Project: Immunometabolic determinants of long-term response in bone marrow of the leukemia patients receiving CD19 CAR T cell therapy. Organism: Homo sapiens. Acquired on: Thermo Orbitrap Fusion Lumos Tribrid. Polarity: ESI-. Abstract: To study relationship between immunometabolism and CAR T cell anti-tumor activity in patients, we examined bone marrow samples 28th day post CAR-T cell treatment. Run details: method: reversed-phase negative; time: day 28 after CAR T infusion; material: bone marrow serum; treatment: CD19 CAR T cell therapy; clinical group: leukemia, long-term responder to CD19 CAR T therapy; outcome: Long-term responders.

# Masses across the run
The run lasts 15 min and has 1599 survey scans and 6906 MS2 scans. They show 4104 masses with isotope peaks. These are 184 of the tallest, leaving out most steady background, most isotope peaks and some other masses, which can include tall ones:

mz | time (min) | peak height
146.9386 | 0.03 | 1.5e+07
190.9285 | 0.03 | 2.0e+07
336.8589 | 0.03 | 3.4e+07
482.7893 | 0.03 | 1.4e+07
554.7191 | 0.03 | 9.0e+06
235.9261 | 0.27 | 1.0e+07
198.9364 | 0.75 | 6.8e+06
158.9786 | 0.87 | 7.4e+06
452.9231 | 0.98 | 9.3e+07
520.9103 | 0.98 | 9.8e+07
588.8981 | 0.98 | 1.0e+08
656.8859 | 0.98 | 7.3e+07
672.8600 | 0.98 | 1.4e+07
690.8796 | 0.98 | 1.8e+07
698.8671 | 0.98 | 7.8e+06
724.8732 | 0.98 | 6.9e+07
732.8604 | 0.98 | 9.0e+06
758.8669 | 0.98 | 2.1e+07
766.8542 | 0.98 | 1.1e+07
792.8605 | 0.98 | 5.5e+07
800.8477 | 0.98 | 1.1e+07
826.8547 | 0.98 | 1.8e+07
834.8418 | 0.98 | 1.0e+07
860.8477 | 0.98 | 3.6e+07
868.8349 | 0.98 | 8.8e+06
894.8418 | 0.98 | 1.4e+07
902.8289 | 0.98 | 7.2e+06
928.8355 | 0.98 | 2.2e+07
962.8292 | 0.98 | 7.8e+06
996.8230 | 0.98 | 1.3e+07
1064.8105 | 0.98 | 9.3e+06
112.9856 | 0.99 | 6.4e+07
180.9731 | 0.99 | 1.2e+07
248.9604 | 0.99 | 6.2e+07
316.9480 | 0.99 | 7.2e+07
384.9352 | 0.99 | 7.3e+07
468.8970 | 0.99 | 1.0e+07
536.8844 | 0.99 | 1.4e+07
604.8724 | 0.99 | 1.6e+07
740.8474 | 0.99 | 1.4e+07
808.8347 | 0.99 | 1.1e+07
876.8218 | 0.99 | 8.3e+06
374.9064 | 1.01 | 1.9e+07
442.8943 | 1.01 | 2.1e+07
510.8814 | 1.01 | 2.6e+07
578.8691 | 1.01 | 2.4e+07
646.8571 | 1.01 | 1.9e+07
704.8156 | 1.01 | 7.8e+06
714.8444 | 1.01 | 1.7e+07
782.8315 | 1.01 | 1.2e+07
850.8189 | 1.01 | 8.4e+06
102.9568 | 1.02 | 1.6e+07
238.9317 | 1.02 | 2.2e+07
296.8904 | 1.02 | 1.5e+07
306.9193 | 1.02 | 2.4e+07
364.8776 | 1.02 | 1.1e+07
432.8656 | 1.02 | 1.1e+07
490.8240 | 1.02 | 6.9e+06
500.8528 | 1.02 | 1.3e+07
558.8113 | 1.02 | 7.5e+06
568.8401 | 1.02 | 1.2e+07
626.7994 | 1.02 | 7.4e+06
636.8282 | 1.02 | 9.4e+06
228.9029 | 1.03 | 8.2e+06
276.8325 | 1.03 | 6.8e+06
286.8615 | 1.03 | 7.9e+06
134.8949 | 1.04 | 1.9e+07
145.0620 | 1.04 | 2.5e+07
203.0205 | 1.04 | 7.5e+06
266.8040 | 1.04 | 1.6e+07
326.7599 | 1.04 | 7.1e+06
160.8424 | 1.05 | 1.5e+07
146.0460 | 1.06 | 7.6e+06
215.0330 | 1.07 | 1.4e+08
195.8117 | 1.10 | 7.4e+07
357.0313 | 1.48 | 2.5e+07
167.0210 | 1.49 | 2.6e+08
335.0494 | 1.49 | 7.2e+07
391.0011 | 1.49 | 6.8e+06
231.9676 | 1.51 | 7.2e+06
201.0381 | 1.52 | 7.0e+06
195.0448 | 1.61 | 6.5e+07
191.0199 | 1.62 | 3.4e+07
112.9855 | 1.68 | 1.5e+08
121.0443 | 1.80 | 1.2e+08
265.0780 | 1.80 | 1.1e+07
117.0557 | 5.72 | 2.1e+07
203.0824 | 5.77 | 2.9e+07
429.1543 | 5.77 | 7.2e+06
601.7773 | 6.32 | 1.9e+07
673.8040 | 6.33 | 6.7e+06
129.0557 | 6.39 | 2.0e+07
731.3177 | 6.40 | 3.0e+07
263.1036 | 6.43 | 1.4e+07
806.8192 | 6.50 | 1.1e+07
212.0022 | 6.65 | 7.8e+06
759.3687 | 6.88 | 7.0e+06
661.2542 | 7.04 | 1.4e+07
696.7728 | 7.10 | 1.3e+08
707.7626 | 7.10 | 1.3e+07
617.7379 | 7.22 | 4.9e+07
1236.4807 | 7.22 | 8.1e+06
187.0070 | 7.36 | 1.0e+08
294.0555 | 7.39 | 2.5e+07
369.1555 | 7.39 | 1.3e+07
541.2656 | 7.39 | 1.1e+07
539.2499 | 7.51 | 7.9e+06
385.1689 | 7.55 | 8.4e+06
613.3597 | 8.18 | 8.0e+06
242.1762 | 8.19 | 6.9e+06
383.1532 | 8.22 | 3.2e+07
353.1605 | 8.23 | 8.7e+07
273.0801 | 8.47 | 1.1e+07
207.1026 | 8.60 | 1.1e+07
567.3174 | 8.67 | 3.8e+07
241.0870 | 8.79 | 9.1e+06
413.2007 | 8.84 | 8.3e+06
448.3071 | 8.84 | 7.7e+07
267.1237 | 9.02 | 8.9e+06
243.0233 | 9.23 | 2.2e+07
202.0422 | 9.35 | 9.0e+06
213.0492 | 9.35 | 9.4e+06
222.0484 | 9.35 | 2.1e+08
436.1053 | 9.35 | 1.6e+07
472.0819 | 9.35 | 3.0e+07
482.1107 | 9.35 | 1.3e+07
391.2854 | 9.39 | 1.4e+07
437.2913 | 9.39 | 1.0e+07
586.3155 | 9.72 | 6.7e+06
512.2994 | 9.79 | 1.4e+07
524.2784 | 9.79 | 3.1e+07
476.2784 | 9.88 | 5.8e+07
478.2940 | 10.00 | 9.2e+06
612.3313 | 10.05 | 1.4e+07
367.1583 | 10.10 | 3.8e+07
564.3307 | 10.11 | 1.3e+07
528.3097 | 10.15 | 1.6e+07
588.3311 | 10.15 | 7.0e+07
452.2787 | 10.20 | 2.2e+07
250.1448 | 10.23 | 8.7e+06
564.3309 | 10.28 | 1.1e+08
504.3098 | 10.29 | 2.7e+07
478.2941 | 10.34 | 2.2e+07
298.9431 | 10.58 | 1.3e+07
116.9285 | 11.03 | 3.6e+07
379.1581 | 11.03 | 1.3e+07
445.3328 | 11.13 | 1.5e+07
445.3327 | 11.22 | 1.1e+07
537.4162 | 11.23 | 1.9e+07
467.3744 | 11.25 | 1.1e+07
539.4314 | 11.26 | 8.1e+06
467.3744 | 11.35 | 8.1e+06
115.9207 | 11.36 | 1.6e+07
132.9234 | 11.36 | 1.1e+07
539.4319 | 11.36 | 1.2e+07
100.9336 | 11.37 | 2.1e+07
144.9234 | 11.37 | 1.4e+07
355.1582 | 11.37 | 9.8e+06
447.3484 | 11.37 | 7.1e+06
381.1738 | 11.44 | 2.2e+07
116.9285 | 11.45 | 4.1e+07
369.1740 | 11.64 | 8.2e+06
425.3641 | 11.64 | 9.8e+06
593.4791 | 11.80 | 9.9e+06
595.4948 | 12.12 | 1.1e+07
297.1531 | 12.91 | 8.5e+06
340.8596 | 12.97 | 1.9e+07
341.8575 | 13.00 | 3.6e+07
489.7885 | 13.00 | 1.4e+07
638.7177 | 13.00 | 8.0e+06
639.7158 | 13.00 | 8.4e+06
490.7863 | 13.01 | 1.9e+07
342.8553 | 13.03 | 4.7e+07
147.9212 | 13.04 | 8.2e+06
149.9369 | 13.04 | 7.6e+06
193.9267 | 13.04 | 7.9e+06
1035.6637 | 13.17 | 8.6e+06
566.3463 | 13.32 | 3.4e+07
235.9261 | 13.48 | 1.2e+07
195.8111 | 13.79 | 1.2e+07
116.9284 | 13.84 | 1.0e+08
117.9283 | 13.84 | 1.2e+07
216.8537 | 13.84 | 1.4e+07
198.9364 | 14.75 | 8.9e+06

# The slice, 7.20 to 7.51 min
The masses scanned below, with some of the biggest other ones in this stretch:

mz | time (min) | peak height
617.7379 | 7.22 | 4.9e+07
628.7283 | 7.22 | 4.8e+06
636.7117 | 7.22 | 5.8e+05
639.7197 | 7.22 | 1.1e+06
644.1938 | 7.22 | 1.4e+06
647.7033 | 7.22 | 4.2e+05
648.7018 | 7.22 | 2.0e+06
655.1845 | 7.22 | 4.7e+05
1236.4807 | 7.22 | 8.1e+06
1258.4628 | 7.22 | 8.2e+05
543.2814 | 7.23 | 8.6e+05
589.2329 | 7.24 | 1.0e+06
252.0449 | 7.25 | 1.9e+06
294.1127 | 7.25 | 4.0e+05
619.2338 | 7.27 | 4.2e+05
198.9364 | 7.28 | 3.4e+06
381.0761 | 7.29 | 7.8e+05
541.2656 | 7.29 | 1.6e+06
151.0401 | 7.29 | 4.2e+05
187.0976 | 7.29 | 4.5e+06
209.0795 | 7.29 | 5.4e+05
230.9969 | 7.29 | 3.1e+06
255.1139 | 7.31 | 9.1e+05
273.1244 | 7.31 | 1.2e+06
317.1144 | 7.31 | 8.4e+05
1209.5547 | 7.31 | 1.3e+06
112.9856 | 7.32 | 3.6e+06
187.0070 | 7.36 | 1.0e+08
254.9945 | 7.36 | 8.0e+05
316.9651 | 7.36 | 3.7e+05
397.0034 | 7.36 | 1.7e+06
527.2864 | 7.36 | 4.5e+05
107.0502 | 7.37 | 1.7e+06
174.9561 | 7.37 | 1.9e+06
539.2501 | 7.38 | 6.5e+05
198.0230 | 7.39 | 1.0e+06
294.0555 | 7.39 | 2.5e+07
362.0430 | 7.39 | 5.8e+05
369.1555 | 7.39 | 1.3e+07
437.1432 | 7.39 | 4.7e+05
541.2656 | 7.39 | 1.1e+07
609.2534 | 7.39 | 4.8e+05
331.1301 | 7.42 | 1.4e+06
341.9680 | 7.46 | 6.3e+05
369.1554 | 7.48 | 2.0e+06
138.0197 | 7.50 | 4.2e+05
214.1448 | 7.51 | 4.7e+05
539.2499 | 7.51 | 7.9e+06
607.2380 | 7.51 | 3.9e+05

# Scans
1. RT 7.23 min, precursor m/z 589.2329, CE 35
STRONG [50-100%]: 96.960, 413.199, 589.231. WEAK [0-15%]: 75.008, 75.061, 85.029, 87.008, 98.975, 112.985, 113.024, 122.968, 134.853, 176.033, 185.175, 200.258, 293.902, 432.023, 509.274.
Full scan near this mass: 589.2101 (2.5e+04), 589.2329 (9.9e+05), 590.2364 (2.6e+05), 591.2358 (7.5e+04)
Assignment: Losses from the precursor: C6H8O6 to 413.199. Candidate ion formulas, none certain: C27H41O12S- 0.22. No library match.

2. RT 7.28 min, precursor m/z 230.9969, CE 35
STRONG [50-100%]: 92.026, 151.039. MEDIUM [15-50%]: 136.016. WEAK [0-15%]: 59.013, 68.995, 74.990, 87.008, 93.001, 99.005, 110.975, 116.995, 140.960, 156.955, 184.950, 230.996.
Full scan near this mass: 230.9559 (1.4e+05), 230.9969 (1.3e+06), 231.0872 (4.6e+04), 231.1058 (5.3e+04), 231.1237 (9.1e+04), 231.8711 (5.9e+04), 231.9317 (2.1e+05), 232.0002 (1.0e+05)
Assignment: [M-H]- of C8H8O6S; a weak lead is methyl-4-hydroxybenzoate O-sulfate, COC(=O)c1ccc(OS(=O)(=O)O)cc1 or something close to it.
Peaks: 92.026 C6H4O-•; 136.016 C7H4O3-•; 151.039 C8H7O3- (SO3 lost); 230.996 precursor
Possible structures for C8H8O6S [M-H]- (probability): methyl-4-hydroxybenzoate O-sulfate, COC(=O)c1ccc(OS(=O)(=O)O)cc1 0.31; Vanillin-4-sulfate, COc1cc(C=O)ccc1OS(=O)(=O)O 0.04; COC(=O)c1cccc(OS(=O)(=O)O)c1 (in silico) 0.03; none of these 0.62

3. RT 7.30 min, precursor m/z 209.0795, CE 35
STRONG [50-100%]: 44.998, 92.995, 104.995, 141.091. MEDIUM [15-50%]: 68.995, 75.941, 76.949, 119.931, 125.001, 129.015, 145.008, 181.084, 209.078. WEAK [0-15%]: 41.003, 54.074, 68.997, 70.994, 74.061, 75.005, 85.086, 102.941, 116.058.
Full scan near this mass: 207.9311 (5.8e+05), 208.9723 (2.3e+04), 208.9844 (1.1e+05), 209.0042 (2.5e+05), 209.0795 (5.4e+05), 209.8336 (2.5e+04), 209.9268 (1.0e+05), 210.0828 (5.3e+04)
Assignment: Ion formula C9H14NaO4-; adduct and structure open. Another ion of the same compound would help confirm this.
Peaks: 41.003 C2HO-; 44.998 CHO2-; 68.995 CH2NaO2-; 68.997 C3HO2-; 92.995 C3H2NaO2-; 104.995 C4H2NaO2-; 129.015 C3H6NaO4- (C6H8 lost); 141.091 C8H13O2- (CHNaO2 lost); 181.084 C8H14NaO3- (CO lost); 209.078 precursor

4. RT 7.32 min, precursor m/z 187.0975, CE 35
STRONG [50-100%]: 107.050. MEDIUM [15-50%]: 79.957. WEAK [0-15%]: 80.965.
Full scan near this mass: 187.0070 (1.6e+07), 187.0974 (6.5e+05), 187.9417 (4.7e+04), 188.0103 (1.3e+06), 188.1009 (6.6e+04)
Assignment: Likely formula C9H16O4 ([M-H]-, ion C9H15O4-).
Peaks: 107.050 C7H7O-
Possible structures for C9H16O4 [M-H]- (probability): 3,4-dimethylheptanedioic acid, CC(CCC(=O)O)C(C)CC(=O)O 0.09; Azelaic acid, O=C(O)CCCCCCCC(=O)O 0.05; none of these 0.86

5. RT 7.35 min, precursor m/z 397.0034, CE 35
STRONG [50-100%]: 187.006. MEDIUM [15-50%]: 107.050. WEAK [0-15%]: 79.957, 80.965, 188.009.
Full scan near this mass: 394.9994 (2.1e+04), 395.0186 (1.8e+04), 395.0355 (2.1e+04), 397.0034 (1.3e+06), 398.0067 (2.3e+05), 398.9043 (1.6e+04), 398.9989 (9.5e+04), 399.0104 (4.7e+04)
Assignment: Ion formula C14H14NaO8S2-; adduct and structure open. Another ion of the same compound would help confirm this.
Peaks: 107.050 C7H7O-; 187.006 C7H7O4S-

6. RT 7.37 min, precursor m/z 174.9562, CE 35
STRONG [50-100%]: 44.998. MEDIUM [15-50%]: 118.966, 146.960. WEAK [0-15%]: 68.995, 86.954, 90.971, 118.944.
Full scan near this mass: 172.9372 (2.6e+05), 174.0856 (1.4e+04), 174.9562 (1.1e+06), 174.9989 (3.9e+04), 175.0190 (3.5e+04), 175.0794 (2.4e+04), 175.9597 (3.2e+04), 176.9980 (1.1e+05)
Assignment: Likely inorganic or metal-containing ion.

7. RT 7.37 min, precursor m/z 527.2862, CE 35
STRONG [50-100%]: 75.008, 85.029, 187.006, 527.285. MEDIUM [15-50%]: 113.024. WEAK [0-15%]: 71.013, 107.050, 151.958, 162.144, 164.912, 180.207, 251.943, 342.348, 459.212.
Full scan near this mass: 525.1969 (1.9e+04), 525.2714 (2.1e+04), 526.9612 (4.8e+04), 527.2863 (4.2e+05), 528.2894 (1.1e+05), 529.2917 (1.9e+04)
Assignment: Formula: undetermined. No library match.

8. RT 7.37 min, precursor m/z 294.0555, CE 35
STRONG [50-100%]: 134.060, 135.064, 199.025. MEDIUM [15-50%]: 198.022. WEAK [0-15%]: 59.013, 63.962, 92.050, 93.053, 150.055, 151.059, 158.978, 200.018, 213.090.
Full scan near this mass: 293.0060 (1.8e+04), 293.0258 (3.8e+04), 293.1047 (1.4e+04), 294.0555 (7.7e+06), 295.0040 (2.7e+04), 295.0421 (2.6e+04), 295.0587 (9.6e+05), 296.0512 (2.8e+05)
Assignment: Ion formula C12H12N3O4S-; adduct and structure open.

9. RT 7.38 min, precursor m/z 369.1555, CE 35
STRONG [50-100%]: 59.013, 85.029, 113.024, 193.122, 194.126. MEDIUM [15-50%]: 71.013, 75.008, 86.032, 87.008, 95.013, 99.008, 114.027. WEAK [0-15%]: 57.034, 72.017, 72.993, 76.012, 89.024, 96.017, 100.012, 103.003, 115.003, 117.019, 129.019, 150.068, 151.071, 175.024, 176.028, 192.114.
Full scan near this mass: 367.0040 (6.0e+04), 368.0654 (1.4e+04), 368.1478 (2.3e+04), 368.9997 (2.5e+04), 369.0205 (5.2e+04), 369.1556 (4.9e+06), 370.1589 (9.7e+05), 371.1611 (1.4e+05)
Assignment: Ion formula C18H25O8-; adduct and structure open.
Peaks: 57.034 C3H5O-; 59.013 C2H3O2-; 71.013 C3H3O2-; 72.993 C2HO3-; 75.008 C2H3O3-; 85.029 C4H5O2-; 87.008 C3H3O3-; 89.024 C3H5O3-; 95.013 C5H3O2-; 99.008 C4H3O3-; 103.003 C3H3O4-; 113.024 C5H5O3-; 115.003 C4H3O4-; 117.019 C4H5O4-; 129.019 C5H5O4-; 175.024 C6H7O6-; 193.122 C12H17O2-

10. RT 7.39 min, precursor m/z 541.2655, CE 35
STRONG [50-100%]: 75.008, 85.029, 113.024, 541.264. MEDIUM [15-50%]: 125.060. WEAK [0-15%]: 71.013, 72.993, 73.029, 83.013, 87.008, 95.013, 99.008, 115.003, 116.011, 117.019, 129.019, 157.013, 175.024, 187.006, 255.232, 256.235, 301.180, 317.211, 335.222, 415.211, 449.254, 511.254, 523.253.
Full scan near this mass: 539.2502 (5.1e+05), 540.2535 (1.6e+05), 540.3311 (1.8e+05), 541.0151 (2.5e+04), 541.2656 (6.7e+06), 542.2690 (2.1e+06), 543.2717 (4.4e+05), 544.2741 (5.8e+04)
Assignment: Ion formula C27H41O11-; adduct and structure open. Class: Steroids and steroid derivatives.
Peaks: 71.013 C3H3O2-; 72.993 C2HO3-; 75.008 C2H3O3-; 85.029 C4H5O2-; 87.008 C3H3O3-; 95.013 C5H3O2-; 99.008 C4H3O3-; 113.024 C5H5O3-; 125.060 C7H9O2-; 129.019 C5H5O4-; 157.013 C6H5O5-; 301.180 C19H25O3-; 335.222 C20H31O4-; 541.264 precursor

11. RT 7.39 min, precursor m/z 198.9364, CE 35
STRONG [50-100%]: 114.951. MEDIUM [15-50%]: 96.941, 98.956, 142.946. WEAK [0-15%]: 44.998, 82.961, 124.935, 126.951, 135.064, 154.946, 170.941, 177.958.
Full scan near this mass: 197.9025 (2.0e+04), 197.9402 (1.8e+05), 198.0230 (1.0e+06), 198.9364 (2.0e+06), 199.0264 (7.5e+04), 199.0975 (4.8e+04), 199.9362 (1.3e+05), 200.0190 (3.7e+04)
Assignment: Likely inorganic or metal-containing ion.

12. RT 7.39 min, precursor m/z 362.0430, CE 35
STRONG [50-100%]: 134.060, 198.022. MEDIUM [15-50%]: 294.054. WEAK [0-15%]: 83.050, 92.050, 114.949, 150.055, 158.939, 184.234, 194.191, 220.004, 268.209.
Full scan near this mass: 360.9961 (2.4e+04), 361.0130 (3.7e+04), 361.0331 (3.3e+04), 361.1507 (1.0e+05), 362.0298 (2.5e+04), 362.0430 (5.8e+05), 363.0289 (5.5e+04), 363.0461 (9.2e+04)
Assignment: Ion formula C13H13N3NaO6S-; adduct and structure open. Another ion of the same compound would help confirm this.
Peaks: 134.060 C8H8NO-; 150.055 C8H8NO2-; 198.022 C8H8NO3S-; 294.054 C12H12N3O4S- (CHNaO2 lost)

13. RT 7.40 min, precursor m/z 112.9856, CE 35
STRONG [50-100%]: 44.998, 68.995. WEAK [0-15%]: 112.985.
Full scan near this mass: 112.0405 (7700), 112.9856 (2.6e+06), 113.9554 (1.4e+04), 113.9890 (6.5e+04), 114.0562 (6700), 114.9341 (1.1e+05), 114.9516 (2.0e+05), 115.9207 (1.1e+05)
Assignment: Likely Trifluoroacetic acid, O=C(O)C(F)(F)F (C2HF3O2, [M-H]-). Class: Carboxylic acids and derivatives.
Peaks: 68.995 CF3- (CO2 lost); 112.985 precursor
Possible structures for C2HF3O2 [M-H]- (probability): Trifluoroacetic acid, O=C(O)C(F)(F)F 0.81; none of these 0.19

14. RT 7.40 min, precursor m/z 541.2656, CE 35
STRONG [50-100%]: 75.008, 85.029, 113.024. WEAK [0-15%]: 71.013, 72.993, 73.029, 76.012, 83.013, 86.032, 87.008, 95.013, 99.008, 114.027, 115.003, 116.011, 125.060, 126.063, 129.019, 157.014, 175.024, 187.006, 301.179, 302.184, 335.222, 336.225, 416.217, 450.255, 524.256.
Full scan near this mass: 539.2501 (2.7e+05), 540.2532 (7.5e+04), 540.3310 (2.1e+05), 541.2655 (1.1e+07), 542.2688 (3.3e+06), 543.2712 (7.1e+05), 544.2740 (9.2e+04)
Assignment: Likely formula C27H42O11 ([M-H]-, ion C27H41O11-). Class: Steroids and steroid derivatives.
Peaks: 71.013 C3H3O2-; 72.993 C2HO3-; 75.008 C2H3O3-; 85.029 C4H5O2-; 87.008 C3H3O3-; 95.013 C5H3O2-; 99.008 C4H3O3-; 113.024 C5H5O3-; 125.060 C7H9O2-
Possible structures for C27H42O11 [M-H]- (probability): Cortolone-3-glucuronide, CC12CC(OC3OC(C(=O)O)C(O)C(O)C3O)CCC1CCC1C2C(=O)CC2(C)C1CCC2(O)C(O)CO 0.24; CC12CCC(O)CC1CCC1C2C(O)CC2(C)C1CCC2(O)C(=O)COC1OC(C(=O)O)C(O)C(O)C1O 0.13; CC12CCC(OC3OC(C(=O)O)C(O)C(O)C3O)CC1CCC1C2C(O)CC2(C)C1CCC2(O)C(=O)CO 0.13; none of these 0.50

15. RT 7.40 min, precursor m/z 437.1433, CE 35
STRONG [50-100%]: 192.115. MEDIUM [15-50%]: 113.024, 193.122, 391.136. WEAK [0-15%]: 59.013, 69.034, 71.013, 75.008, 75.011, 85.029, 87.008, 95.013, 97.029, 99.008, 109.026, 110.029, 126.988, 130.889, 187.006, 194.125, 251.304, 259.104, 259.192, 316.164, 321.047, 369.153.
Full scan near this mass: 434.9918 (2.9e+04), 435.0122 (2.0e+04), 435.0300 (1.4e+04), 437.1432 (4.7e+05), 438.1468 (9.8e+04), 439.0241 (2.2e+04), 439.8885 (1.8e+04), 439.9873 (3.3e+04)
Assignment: Ion formula C19H26NaO10-; adduct and structure open. Another ion of the same compound would help confirm this.
Peaks: 75.008 C2H3O3-; 85.029 C4H5O2-; 97.029 C5H5O2-; 99.008 C4H3O3-; 113.024 C5H5O3-; 192.115 C12H16O2-•; 193.122 C12H17O2-; 369.153 C18H25O8- (CHNaO2 lost); 391.136 C18H24NaO8- (CH2O2 lost)

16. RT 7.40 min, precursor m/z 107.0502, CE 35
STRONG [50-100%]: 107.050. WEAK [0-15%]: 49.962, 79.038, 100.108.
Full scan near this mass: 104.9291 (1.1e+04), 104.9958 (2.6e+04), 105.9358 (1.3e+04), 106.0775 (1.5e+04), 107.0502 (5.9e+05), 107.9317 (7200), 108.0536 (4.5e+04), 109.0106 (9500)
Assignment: Comes out with scan 5, which has this ion among its fragments, so it may be a piece broken off in the ion source. Going by this scan only: Tentative composition C7H7O-. Possibly formed in the source.

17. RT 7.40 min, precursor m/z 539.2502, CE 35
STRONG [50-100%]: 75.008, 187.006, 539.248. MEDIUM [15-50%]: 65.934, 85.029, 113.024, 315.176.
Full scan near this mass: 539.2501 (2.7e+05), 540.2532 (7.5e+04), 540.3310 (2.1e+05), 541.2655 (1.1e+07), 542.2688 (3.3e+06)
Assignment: Ion formula C27H39O11-; adduct and structure open. This scan alone may not settle the call.

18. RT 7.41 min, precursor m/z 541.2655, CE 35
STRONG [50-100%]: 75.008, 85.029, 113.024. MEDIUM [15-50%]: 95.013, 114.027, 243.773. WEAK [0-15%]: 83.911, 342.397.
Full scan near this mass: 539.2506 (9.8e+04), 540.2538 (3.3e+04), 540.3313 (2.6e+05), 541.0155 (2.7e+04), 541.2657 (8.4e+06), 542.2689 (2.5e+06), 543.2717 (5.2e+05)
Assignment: Likely formula C27H42O11 ([M-H]-, ion C27H41O11-). Class: Steroids and steroid derivatives.
Peaks: 75.008 C2H3O3-; 85.029 C4H5O2-; 95.013 C5H3O2-; 113.024 C5H5O3-
Possible structures for C27H42O11 [M-H]- (probability): Cortolone-3-glucuronide, CC12CC(OC3OC(C(=O)O)C(O)C(O)C3O)CCC1CCC1C2C(=O)CC2(C)C1CCC2(O)C(O)CO 0.24; CC12CCC(O)CC1CCC1C2C(O)CC2(C)C1CCC2(O)C(=O)COC1OC(C(=O)O)C(O)C(O)C1O 0.13; CC12CCC(OC3OC(C(=O)O)C(O)C(O)C3O)CC1CCC1C2C(O)CC2(C)C1CCC2(O)C(=O)CO 0.13; none of these 0.50

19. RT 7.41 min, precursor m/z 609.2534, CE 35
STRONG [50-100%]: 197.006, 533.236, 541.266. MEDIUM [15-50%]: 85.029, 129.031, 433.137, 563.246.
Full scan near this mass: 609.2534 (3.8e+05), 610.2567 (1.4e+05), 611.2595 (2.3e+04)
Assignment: Appears at about the same time as scan 14, and together they fit one molecule, C27H42O11, as [M-H]- there and [M-H+HCOONa]- here. That would make the ion C28H42NaO13-.
Peaks: 85.029 C4H5O2-; 129.031 C7H6NaO-; 197.006 C6H6NaO6-; 533.236 C28H37O10-; 563.246 C27H40NaO11- (CH2O2 lost)

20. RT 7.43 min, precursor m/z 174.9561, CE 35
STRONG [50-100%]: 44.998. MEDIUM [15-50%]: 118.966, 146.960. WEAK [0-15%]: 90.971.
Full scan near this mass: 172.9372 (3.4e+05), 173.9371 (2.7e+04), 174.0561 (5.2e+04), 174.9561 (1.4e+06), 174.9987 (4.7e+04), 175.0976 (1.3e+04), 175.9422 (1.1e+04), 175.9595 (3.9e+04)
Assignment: Likely inorganic or metal-containing ion.

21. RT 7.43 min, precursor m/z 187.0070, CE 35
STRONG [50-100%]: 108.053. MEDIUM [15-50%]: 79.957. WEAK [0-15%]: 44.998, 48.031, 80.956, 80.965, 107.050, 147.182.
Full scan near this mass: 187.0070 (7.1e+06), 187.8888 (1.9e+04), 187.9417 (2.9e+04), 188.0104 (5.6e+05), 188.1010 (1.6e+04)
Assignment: Ion formula C7H7O4S-; adduct and structure open. Some main peaks are unassigned, so the spectrum may be mixed.

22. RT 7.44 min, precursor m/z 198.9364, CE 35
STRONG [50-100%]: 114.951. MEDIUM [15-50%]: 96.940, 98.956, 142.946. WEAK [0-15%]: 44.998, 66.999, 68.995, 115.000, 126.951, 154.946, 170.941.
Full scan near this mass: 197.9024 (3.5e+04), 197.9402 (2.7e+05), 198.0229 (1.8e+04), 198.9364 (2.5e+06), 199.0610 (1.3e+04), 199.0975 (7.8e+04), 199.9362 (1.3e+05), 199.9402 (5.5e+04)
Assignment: Likely inorganic or metal-containing ion.

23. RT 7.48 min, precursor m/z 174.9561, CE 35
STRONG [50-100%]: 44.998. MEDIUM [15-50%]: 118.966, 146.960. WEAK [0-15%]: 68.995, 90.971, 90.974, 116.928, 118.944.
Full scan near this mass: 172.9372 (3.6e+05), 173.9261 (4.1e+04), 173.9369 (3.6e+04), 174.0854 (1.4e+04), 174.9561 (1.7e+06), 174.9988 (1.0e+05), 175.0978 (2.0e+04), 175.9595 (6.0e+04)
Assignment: Likely inorganic or metal-containing ion.

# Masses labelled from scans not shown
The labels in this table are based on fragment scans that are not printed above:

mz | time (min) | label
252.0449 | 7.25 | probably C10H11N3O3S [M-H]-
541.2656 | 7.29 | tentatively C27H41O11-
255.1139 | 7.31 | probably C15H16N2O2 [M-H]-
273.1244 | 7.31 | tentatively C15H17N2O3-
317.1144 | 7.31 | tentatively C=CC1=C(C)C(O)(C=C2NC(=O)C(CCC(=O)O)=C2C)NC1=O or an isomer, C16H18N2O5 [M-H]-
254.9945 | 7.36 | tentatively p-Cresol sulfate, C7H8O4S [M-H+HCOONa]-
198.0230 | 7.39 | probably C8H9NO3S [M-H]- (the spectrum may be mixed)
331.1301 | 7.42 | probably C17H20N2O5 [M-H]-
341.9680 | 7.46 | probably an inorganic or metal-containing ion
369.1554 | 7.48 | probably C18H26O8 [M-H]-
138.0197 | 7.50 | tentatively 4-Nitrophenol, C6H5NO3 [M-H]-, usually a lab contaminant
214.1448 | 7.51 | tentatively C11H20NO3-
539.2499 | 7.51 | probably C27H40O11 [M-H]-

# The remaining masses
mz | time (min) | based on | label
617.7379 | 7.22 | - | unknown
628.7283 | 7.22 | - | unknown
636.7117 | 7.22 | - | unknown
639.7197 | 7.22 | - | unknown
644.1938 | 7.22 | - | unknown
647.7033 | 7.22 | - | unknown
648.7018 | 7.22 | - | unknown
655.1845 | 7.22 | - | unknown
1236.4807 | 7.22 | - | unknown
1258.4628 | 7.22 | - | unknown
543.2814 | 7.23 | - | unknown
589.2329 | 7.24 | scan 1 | unknown
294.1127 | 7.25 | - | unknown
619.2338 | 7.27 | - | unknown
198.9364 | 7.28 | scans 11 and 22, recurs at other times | probably an inorganic or metal-containing ion (perhaps background, or a peak's tail)
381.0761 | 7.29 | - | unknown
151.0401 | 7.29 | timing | probably an in-source fragment of the molecule that gives 230.9969 (tentatively methyl-4-hydroxybenzoate O-sulfate or an isomer)
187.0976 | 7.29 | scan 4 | probably C9H16O4 [M-H]-
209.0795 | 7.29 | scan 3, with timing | probably [M+Na-2H]- of the molecule that gives 187.0976 (C9H16O4)
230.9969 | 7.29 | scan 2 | tentatively methyl-4-hydroxybenzoate O-sulfate or an isomer, C8H8O6S [M-H]-
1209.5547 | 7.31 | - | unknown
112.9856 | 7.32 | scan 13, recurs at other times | likely Trifluoroacetic acid, C2HF3O2 [M-H]-, usually a lab contaminant (perhaps background, or a peak's tail)
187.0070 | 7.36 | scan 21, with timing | probably [M-H]- of the molecule that gives 254.9945 (tentatively p-Cresol sulfate)
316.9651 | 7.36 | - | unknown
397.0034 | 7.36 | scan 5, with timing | probably [2M+Na-2H]- of the molecule that gives 254.9945 (tentatively p-Cresol sulfate)
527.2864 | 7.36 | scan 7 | unknown
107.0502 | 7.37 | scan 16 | tentatively C7H7O-
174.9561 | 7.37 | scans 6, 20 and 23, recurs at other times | probably an inorganic or metal-containing ion (perhaps background, or a peak's tail)
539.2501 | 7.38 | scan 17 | probably C27H39O11-
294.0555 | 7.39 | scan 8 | probably C12H12N3O4S-
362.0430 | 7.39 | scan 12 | probably C13H13N3NaO6S-
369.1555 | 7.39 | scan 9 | C18H25O8-
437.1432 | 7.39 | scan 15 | probably C19H26NaO10-
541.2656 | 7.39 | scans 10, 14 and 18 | probably C27H42O11 [M-H]-
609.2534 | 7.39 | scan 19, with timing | probably [M-H+HCOONa]- of the molecule that gives 541.2656 (C27H42O11)
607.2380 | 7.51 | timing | probably [M-H+HCOONa]- of the molecule that gives 539.2499 (C27H40O11)

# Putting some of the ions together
- At 7.29 min, 2 masses probably come from one molecule, tentatively methyl-4-hydroxybenzoate O-sulfate or an isomer (C8H8O6S): 230.9969 [M-H]- and 151.0401 fragment.
- At 7.29 min, 2 masses probably come from one molecule, C9H16O4: 187.0976 [M-H]- and 209.0795 [M+Na-2H]-.
- At 7.36 min, 3 masses probably come from one molecule, tentatively p-Cresol sulfate (C7H8O4S): 254.9945 [M-H+HCOONa]-, 187.0070 [M-H]- and 397.0034 [2M+Na-2H]-.
- At 7.39 min, 2 masses probably come from one molecule, C27H42O11: 541.2656 [M-H]- and 609.2534 [M-H+HCOONa]-.
- At 7.51 min, 2 masses probably come from one molecule, C27H40O11: 539.2499 [M-H]- and 607.2380 [M-H+HCOONa]-.